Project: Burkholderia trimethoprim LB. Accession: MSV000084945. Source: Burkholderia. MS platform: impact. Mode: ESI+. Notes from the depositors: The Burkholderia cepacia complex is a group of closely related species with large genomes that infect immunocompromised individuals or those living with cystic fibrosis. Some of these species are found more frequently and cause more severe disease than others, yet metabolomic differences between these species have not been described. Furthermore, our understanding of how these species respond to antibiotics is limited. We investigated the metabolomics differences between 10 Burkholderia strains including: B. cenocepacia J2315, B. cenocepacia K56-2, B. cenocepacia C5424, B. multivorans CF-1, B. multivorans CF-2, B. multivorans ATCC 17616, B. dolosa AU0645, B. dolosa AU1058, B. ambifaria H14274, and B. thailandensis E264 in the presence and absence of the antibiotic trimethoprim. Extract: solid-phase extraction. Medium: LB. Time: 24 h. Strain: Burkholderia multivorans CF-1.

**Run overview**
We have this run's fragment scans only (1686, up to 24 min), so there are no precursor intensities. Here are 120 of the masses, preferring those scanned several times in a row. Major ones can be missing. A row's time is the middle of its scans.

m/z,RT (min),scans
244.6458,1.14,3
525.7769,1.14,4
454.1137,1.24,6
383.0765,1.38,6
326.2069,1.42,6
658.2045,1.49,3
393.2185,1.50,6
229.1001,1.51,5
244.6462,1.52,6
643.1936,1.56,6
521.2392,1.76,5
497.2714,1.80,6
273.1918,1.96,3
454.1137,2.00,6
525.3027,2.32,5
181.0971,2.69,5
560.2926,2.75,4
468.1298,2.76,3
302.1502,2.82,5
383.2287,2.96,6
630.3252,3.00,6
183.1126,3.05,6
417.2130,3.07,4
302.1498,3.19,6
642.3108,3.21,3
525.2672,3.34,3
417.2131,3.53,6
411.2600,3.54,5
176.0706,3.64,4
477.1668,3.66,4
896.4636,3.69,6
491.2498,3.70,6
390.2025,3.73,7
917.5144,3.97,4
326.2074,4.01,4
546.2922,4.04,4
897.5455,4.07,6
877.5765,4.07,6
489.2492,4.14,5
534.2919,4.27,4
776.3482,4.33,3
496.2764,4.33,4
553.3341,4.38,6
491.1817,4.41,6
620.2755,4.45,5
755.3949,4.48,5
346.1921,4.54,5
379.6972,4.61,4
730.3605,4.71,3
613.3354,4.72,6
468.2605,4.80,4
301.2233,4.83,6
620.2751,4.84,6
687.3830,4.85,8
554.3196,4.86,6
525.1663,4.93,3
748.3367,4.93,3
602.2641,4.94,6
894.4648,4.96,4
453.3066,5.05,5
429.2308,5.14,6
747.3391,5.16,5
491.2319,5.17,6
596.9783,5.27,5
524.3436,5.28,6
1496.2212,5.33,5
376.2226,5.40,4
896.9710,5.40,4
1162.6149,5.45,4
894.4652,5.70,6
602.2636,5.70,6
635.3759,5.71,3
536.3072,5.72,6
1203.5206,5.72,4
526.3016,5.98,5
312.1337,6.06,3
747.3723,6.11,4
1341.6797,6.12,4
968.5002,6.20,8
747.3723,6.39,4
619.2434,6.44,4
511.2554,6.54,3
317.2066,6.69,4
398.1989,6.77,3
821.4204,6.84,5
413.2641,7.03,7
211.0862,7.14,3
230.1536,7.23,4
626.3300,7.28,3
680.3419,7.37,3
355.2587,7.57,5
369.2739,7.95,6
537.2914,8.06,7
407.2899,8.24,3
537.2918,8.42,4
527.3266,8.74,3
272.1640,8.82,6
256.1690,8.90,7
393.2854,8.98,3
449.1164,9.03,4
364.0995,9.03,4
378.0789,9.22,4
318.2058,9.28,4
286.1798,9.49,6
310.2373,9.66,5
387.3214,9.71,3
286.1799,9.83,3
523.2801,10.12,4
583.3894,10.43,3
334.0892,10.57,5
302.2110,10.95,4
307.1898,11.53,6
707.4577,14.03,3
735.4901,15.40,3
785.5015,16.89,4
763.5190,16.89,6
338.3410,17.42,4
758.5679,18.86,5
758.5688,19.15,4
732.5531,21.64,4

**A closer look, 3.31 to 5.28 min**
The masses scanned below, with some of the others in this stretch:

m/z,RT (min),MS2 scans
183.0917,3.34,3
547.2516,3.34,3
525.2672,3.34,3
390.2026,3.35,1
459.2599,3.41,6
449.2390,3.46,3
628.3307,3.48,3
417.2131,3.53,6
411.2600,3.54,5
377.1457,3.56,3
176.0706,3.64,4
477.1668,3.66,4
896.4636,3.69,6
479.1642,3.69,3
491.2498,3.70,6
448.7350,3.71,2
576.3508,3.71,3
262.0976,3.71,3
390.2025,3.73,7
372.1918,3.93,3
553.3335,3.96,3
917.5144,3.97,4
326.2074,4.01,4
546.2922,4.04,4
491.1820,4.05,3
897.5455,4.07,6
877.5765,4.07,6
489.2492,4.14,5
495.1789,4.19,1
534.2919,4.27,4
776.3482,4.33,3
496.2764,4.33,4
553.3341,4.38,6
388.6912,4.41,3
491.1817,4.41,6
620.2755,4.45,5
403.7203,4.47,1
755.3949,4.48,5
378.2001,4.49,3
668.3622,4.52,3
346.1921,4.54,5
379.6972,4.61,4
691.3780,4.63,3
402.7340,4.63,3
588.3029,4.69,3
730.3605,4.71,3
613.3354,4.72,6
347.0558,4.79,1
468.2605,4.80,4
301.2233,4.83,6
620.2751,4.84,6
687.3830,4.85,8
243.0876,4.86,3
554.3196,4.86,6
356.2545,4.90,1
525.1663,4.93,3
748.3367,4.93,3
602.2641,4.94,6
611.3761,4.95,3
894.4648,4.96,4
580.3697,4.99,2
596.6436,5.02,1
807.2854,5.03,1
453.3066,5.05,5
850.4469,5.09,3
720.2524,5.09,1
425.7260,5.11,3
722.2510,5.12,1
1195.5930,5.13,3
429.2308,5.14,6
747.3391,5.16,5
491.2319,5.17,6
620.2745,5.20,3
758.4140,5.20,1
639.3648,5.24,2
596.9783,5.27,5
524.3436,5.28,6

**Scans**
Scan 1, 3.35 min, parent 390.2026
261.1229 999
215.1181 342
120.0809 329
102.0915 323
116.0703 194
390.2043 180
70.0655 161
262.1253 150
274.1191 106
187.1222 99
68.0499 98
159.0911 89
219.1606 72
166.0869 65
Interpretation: C20H28N3O5+; most likely C20H27N3O5 as [M+H]+. No structure assigned. Likely class: Carboxylic acids and derivatives.
Peak assignments: 68.0499 = C4H6N+; 70.0655 = C4H8N+; 102.0915 = C5H12NO+; 116.0703 = C5H10NO2+; 120.0809 = C8H10N+; 159.0911 = C10H11N2+; 166.0869 = C9H12NO2+; 187.1222 = C12H15N2+; 215.1181 = C13H15N2O+; 261.1229 = C14H17N2O3+; 274.1191 = C14H16N3O3+; 390.2043 = C20H28N3O5+ precursor
Possible structures for C20H27N3O5 [M+H]+ (probability): 0.11 CC(CO)CC(N)C(=O)N1C=CCC1C(=O)NC(Cc1ccccc1)C(=O)O (in silico); 0.89 not listed

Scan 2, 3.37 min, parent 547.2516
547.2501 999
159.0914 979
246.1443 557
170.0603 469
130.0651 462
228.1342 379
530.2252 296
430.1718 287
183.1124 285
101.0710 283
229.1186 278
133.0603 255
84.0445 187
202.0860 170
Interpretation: C25H35N6O8+; most likely C25H34N6O8 as [M+H]+. No structure assigned. Likely class: Polypeptides.
Peak assignments: 84.0445 = C4H6NO+; 101.0710 = C4H9N2O+; 130.0651 = C9H8N+; 133.0603 = C4H9N2O3+; 159.0914 = C10H11N2+; 170.0603 = C11H8NO+; 183.1124 = C9H15N2O2+; 202.0860 = C12H12NO2+; 228.1342 = C10H18N3O3+; 246.1443 = C10H20N3O4+; 430.1718 = C20H24N5O6+; 530.2252 = C25H32N5O8+ loss of NH3; 547.2501 = C25H35N6O8+ precursor
Possible structures for C25H34N6O8 [M+H]+ (probability): 0.22 CC(C)C(NC(=O)C(CCC(N)=O)NC(=O)C(CC(=O)O)NC(=O)C(N)Cc1c[nH]c2ccccc12)C(=O)O (in silico); 0.78 not listed

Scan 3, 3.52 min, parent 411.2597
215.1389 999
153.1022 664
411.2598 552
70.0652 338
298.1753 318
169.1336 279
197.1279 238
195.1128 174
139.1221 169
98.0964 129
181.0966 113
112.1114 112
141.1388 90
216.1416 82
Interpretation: C20H35N4O5+; most likely C20H34N4O5 as [M+H]+. No structure assigned.
Peak assignments: 70.0652 = C4H8N+; 98.0964 = C6H12N+; 112.1114 = C7H14N+; 139.1221 = C8H15N2+; 141.1388 = C8H17N2+; 153.1022 = C8H13N2O+; 169.1336 = C9H17N2O+; 181.0966 = C9H13N2O2+; 195.1128 = C10H15N2O2+; 197.1279 = C10H17N2O2+; 215.1389 = C10H19N2O3+; 298.1753 = C14H24N3O4+; 411.2598 = C20H35N4O5+ precursor

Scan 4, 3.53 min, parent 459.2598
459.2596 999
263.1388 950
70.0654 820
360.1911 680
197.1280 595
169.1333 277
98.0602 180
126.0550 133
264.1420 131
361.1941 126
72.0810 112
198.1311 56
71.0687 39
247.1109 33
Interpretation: C24H35N4O5+; most likely C24H34N4O5 as [M+H]+. No structure assigned. Likely class: Polypeptides.
Peak assignments: 70.0654 = C4H8N+; 72.0810 = C4H10N+; 98.0602 = C5H8NO+; 126.0550 = C6H8NO2+; 169.1333 = C9H17N2O+; 197.1280 = C10H17N2O2+; 263.1388 = C14H19N2O3+; 360.1911 = C19H26N3O4+ loss of C5H9NO; 459.2596 = C24H35N4O5+ precursor
Possible structures for C24H34N4O5 [M+H]+ (probability): 0.22 CC(C)C(N)C(=O)N1CCCC1C(=O)N1CCCC1C(=O)NC(Cc1ccccc1)C(=O)O (in silico); 0.78 not listed

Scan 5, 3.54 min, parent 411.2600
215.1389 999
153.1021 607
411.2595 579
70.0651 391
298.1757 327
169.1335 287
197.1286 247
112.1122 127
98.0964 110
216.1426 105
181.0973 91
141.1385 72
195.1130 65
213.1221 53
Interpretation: C20H35N4O5+; most likely C20H34N4O5 as [M+H]+. No structure assigned. Likely class: Polypeptides.
Peak assignments: 70.0651 = C4H8N+; 98.0964 = C6H12N+; 112.1122 = C7H14N+; 141.1385 = C8H17N2+; 153.1021 = C8H13N2O+; 169.1335 = C9H17N2O+; 181.0973 = C9H13N2O2+; 195.1130 = C10H15N2O2+; 197.1286 = C10H17N2O2+; 215.1389 = C10H19N2O3+; 298.1757 = C14H24N3O4+; 411.2595 = C20H35N4O5+ precursor

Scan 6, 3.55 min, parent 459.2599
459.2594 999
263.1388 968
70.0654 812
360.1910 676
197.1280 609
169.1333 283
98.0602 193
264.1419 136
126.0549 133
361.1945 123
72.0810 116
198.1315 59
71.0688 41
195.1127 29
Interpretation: C24H35N4O5+; most likely C24H34N4O5 as [M+H]+. No structure assigned.
Peak assignments: 70.0654 = C4H8N+; 72.0810 = C4H10N+; 98.0602 = C5H8NO+; 126.0549 = C6H8NO2+; 169.1333 = C9H17N2O+; 197.1280 = C10H17N2O2+; 263.1388 = C14H19N2O3+; 360.1910 = C19H26N3O4+ loss of C5H9NO; 459.2594 = C24H35N4O5+ precursor
Possible structures for C24H34N4O5 [M+H]+ (probability): 0.22 CC(C)C(N)C(=O)N1CCCC1C(=O)N1CCCC1C(=O)NC(Cc1ccccc1)C(=O)O (in silico); 0.78 not listed

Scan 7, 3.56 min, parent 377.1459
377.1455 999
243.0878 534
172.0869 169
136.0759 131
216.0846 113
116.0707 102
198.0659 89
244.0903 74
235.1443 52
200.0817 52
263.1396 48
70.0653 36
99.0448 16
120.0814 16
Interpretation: [M+H]+ of C17H20N4O6. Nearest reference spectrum Riboflavin, Cc1cc2nc3c(=O)[nH]c(=O)nc-3n(CC(O)C(O)C(O)CO)c2cc1C; the fit is partial, so an isomer is as likely. Belongs to Pteridines and derivatives.
Peak assignments: 99.0448 = C5H7O2+; 172.0869 = C10H10N3+; 198.0659 = C11H8N3O+; 200.0817 = C11H10N3O+; 243.0878 = C12H11N4O2+; 377.1455 = C17H21N4O6+ precursor

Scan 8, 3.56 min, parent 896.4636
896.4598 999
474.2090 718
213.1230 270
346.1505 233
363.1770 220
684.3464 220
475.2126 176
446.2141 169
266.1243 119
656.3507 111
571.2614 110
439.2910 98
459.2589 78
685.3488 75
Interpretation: Ion formula probably C42H62N11O11+.
Peak assignments: 213.1230 = C10H17N2O3+; 896.4598 = C42H62N11O11+ precursor

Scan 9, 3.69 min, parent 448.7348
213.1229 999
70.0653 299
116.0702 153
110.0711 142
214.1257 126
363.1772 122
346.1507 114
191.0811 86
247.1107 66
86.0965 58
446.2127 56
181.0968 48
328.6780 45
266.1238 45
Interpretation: By mass alone: 116.0702 C5H10NO2+, 110.0711 C5H8N3+, 86.0965 C5H12N+, 70.0653 C4H8N+. Commonly read as 70.0653 (proline immonium), though other structures fit.

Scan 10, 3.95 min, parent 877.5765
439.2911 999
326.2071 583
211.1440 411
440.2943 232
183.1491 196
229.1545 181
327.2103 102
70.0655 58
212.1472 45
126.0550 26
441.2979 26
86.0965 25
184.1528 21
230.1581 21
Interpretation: Ion formula probably C44H77N8O10+.
Peak assignments: 70.0655 = C4H8N+; 183.1491 = C10H19N2O+; 211.1440 = C11H19N2O2+; 229.1545 = C11H21N2O3+

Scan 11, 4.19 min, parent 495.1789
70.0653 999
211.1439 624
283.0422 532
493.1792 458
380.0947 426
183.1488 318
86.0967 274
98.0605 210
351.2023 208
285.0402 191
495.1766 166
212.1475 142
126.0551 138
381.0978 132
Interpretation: By mass alone: 126.0551 C6H8NO2+, 98.0605 C5H8NO+, 86.0967 C5H12N+, 70.0653 C4H8N+. Commonly read as 86.0967 (leucine or isoleucine immonium), 70.0653 (proline immonium), though other structures fit.

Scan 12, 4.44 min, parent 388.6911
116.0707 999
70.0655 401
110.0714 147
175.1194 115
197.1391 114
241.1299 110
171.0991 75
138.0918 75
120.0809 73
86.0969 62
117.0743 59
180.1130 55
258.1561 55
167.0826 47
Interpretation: By mass alone: 138.0918 C8H12NO+, 120.0809 C8H10N+, 116.0707 C5H10NO2+, 110.0714 C5H8N3+, 86.0969 C5H12N+, 70.0655 C4H8N+. Commonly read as 70.0655 (proline immonium), though other structures fit.

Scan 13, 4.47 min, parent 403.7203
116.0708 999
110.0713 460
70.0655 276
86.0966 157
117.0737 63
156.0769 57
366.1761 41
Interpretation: By mass alone: 156.0769 C6H10N3O2+, 116.0708 C5H10NO2+, 110.0713 C5H8N3+, 86.0966 C5H12N+, 70.0655 C4H8N+. Commonly read as 110.0713 (histidine immonium), 86.0966 (leucine or isoleucine immonium), 70.0655 (proline immonium), though other structures fit.

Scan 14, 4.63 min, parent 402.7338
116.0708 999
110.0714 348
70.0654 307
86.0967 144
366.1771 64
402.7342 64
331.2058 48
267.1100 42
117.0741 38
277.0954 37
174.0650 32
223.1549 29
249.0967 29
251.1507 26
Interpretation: By mass alone: 116.0708 C5H10NO2+, 110.0714 C5H8N3+, 86.0967 C5H12N+, 70.0654 C4H8N+. Commonly read as 110.0714 (histidine immonium), 70.0654 (proline immonium), though other structures fit.

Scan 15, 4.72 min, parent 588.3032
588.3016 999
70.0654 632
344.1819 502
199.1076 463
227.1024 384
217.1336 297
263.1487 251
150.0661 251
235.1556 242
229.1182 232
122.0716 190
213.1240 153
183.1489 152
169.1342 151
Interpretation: C29H42N5O8+; most likely C29H41N5O8 as [M+H]+. No structure assigned.
Peak assignments: 70.0654 = C4H8N+; 122.0716 = C6H8N3+; 150.0661 = C7H8N3O+; 169.1342 = C9H17N2O+; 183.1489 = C10H19N2O+; 199.1076 = C9H15N2O3+; 213.1240 = C10H17N2O3+; 217.1336 = C13H17N2O+; 227.1024 = C10H15N2O4+; 229.1182 = C10H17N2O4+; 235.1556 = C12H19N4O+; 263.1487 = C12H23O6+; 344.1819 = C15H26N3O6+; 588.3016 = C29H42N5O8+ precursor
Possible structures for C29H41N5O8 [M+H]+ (probability): 0.17 CC(C)C(NC(=O)C(CCC(=O)O)NC(=O)C1CCCN1C(=O)C(Cc1ccccc1)NC(=O)C1CCCN1)C(=O)O (in silico); 0.05 CC(C)C(NC(=O)C(CCC(=O)O)NC(=O)C1CCCN1C(=O)C1CCCN1C(=O)C(N)Cc1ccccc1)C(=O)O (in silico); 0.78 not listed

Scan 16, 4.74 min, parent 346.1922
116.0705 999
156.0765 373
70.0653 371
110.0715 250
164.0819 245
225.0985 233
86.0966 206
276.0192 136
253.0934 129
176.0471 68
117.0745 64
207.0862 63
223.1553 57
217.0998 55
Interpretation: Tentative formulas, best first: C19H25FN3O2+, score 0.16. By mass alone: 156.0765 C6H10N3O2+, 116.0705 C5H10NO2+, 86.0966 C5H12N+, 70.0653 C4H8N+. Commonly read as 86.0966 (leucine or isoleucine immonium), 70.0653 (proline immonium), though other structures fit.

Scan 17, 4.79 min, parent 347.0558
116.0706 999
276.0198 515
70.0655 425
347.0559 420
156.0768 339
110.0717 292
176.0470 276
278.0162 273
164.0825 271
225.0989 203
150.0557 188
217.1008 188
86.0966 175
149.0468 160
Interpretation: By mass alone: 116.0706 C5H10NO2+, 86.0966 C5H12N+, 70.0655 C4H8N+. Commonly read as 86.0966 (leucine or isoleucine immonium), 70.0655 (proline immonium), though other structures fit.

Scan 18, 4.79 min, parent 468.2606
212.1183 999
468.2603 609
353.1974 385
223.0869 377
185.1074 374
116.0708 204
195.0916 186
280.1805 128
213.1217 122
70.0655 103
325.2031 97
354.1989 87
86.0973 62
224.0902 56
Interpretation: By mass alone: 116.0708 C5H10NO2+, 70.0655 C4H8N+.

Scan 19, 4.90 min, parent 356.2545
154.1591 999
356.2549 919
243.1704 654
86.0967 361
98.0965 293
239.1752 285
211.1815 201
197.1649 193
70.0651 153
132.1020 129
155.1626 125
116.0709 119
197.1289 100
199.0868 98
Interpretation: C18H34N3O4+; most likely C18H33N3O4 as [M+H]+. No structure assigned.
Peak assignments: 70.0651 = C4H8N+; 86.0967 = C5H12N+; 98.0965 = C6H12N+; 116.0709 = C5H10NO2+; 132.1020 = C6H14NO2+; 154.1591 = C10H20N+; 197.1289 = C10H17N2O2+; 197.1649 = C11H21N2O+; 239.1752 = C13H23N2O2+; 243.1704 = C12H23N2O3+; 356.2549 = C18H34N3O4+ precursor

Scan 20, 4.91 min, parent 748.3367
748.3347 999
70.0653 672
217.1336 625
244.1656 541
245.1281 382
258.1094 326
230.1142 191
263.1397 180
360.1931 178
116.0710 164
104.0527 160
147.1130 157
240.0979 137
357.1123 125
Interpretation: By mass alone: 147.1130 C6H15N2O2+, 116.0710 C5H10NO2+, 70.0653 C4H8N+. Commonly read as 70.0653 (proline immonium), though other structures fit.

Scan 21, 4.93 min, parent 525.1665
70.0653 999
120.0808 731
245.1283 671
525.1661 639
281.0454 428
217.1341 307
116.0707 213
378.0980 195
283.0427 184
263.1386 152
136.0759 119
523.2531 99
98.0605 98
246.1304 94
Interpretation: Tentative formulas, best first: C18H29N4O14+, score 0.17. By mass alone: 136.0759 C8H10NO+, 120.0808 C8H10N+, 116.0707 C5H10NO2+, 98.0605 C5H8NO+, 70.0653 C4H8N+. Commonly read as 120.0808 (phenylalanine immonium), 70.0653 (proline immonium), though other structures fit.

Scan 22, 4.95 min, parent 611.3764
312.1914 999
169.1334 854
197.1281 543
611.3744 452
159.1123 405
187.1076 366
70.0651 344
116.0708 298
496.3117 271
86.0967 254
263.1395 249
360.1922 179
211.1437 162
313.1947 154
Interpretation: Tentatively CC(C)CC(NC(=O)C(NC(=O)C1CCCN1C(=O)C(N)CO)C(C)C)C(=O)NC(C(=O)N1CCCC1C(=O)O)C(C)C or a related isomer (C29H50N6O8, [M+H]+). Likely class: Polypeptides.
Peak assignments: 70.0651 = C4H8N+; 86.0967 = C5H12N+; 116.0708 = C5H10NO2+; 159.1123 = C7H15N2O2+; 169.1334 = C9H17N2O+; 187.1076 = C8H15N2O3+; 197.1281 = C10H17N2O2+; 211.1437 = C11H19N2O2+; 263.1395 = C14H19N2O3+; 312.1914 = C15H26N3O4+; 360.1922 = C19H26N3O4+; 496.3117 = C24H42N5O6+; 611.3744 = C29H51N6O8+ precursor

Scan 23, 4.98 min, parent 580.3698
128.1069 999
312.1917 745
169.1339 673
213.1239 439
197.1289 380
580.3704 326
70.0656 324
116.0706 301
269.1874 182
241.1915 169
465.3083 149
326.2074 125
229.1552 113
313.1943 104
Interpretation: Tentative formulas, best first: C29H50N5O7+, score 0.23. By mass alone: 169.1339 C9H17N2O+, 128.1069 C7H14NO+, 116.0706 C5H10NO2+, 70.0656 C4H8N+. Commonly read as 70.0656 (proline immonium), though other structures fit.

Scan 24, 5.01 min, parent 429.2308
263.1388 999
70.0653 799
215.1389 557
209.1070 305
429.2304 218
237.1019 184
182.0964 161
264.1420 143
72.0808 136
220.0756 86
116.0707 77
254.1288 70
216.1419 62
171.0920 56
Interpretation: By mass alone: 171.0920 C11H11N2+, 116.0707 C5H10NO2+, 72.0808 C4H10N+, 70.0653 C4H8N+. Commonly read as 70.0653 (proline immonium), though other structures fit.

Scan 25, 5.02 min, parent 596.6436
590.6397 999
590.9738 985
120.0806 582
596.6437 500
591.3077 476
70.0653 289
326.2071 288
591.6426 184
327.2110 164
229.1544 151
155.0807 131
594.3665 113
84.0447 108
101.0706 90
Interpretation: By mass alone: 120.0806 C8H10N+, 101.0706 C4H9N2O+, 84.0447 C4H6NO+, 70.0653 C4H8N+. Commonly read as 120.0806 (phenylalanine immonium), 70.0653 (proline immonium), though other structures fit.

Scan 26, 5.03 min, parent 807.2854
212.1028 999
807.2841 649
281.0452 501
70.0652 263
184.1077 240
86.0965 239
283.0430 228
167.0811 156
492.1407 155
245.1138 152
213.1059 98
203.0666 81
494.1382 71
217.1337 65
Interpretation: By mass alone: 86.0965 C5H12N+, 70.0652 C4H8N+. Commonly read as 86.0965 (leucine or isoleucine immonium), 70.0652 (proline immonium), though other structures fit.

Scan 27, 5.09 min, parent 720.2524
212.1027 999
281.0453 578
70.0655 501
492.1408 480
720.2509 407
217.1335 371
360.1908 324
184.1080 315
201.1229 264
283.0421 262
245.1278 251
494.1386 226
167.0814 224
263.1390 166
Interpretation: By mass alone: 167.0814 C8H11N2O2+, 70.0655 C4H8N+. Commonly read as 70.0655 (proline immonium), though other structures fit.

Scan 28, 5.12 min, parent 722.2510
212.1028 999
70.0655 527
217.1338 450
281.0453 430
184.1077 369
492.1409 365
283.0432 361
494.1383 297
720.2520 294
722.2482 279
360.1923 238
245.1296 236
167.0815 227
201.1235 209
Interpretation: By mass alone: 167.0815 C8H11N2O2+, 70.0655 C4H8N+. Commonly read as 70.0655 (proline immonium), though other structures fit.

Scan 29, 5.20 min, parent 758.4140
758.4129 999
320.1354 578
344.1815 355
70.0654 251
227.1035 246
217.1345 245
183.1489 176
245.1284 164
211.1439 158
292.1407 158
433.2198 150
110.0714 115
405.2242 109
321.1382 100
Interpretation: By mass alone: 110.0714 C5H8N3+, 70.0654 C4H8N+. Commonly read as 110.0714 (histidine immonium), 70.0654 (proline immonium), though other structures fit.

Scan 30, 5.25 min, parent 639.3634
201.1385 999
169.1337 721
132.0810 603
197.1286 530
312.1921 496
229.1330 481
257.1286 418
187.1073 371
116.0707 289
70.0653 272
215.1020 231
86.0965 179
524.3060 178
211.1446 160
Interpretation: Tentative formulas, best first: C36H51N2O8+, score 0.21. By mass alone: 169.1337 C9H17N2O+, 132.0810 C9H10N+, 116.0707 C5H10NO2+, 86.0965 C5H12N+, 70.0653 C4H8N+. Commonly read as 86.0965 (leucine or isoleucine immonium), 70.0653 (proline immonium), though other structures fit.

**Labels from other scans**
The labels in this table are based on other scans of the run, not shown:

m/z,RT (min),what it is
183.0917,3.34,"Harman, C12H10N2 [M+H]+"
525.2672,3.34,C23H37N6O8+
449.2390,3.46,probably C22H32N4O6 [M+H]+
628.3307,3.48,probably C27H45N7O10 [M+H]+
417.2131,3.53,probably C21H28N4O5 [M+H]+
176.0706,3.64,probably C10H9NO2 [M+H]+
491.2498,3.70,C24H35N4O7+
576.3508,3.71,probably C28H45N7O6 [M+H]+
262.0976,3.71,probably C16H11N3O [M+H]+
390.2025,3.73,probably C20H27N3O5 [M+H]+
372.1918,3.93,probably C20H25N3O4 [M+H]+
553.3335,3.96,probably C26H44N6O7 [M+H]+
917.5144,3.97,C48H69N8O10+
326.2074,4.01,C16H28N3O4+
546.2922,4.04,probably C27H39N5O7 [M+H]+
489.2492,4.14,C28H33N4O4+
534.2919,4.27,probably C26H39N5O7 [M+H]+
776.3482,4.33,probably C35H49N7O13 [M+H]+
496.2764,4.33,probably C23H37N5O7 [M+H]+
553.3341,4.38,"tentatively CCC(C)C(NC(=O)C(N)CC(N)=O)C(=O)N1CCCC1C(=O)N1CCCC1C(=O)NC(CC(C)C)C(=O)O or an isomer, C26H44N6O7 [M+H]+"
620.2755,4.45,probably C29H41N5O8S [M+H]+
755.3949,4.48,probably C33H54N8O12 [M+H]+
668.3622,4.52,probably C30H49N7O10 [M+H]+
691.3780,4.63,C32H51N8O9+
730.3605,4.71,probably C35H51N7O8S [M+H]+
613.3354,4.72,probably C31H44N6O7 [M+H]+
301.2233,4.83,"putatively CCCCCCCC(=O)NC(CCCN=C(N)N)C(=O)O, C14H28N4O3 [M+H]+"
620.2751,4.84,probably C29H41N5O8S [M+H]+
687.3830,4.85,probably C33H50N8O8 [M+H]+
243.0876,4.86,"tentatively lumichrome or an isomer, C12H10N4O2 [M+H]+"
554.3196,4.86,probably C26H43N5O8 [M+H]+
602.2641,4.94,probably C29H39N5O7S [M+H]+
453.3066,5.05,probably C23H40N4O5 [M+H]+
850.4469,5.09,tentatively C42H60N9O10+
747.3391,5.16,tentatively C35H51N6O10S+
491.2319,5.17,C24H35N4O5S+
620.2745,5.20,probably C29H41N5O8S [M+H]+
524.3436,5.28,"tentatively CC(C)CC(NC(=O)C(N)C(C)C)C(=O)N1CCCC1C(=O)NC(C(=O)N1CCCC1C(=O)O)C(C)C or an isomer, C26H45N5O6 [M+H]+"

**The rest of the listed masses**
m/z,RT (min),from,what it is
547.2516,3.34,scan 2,probably C25H34N6O8 [M+H]+
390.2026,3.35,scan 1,probably C20H27N3O5 [M+H]+
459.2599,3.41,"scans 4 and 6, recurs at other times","probably C24H34N4O5 [M+H]+ (perhaps background, or a peak's tail)"
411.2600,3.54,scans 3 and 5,probably C20H34N4O5 [M+H]+
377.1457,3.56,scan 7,"tentatively Riboflavin or an isomer, C17H20N4O6 [M+H]+"
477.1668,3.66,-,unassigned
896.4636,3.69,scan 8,tentatively C42H62N11O11+
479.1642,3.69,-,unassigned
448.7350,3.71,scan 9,unassigned
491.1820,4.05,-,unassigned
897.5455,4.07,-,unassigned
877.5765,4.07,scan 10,tentatively C44H77N8O10+
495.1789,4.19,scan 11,unassigned
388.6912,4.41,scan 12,unassigned
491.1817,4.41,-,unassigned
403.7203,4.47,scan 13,unassigned
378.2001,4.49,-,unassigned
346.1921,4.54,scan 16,unassigned
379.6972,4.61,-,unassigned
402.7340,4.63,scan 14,unassigned
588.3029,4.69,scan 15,probably C29H41N5O8 [M+H]+
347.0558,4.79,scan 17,unassigned
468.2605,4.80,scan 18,unassigned
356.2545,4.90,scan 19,probably C18H33N3O4 [M+H]+
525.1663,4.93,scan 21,unassigned
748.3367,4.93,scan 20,unassigned
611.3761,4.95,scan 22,"tentatively CC(C)CC(NC(=O)C(NC(=O)C1CCCN1C(=O)C(N)CO)C(C)C)C(=O)NC(C(=O)N1CCCC1C(=O)O)C(C)C or an isomer, C29H50N6O8 [M+H]+"
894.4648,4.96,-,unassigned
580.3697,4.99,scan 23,unassigned
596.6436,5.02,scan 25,unassigned
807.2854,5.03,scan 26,unassigned
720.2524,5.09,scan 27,unassigned
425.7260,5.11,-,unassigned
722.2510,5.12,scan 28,unassigned
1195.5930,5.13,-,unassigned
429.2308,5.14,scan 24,unassigned
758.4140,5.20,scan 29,unassigned
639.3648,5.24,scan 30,unassigned
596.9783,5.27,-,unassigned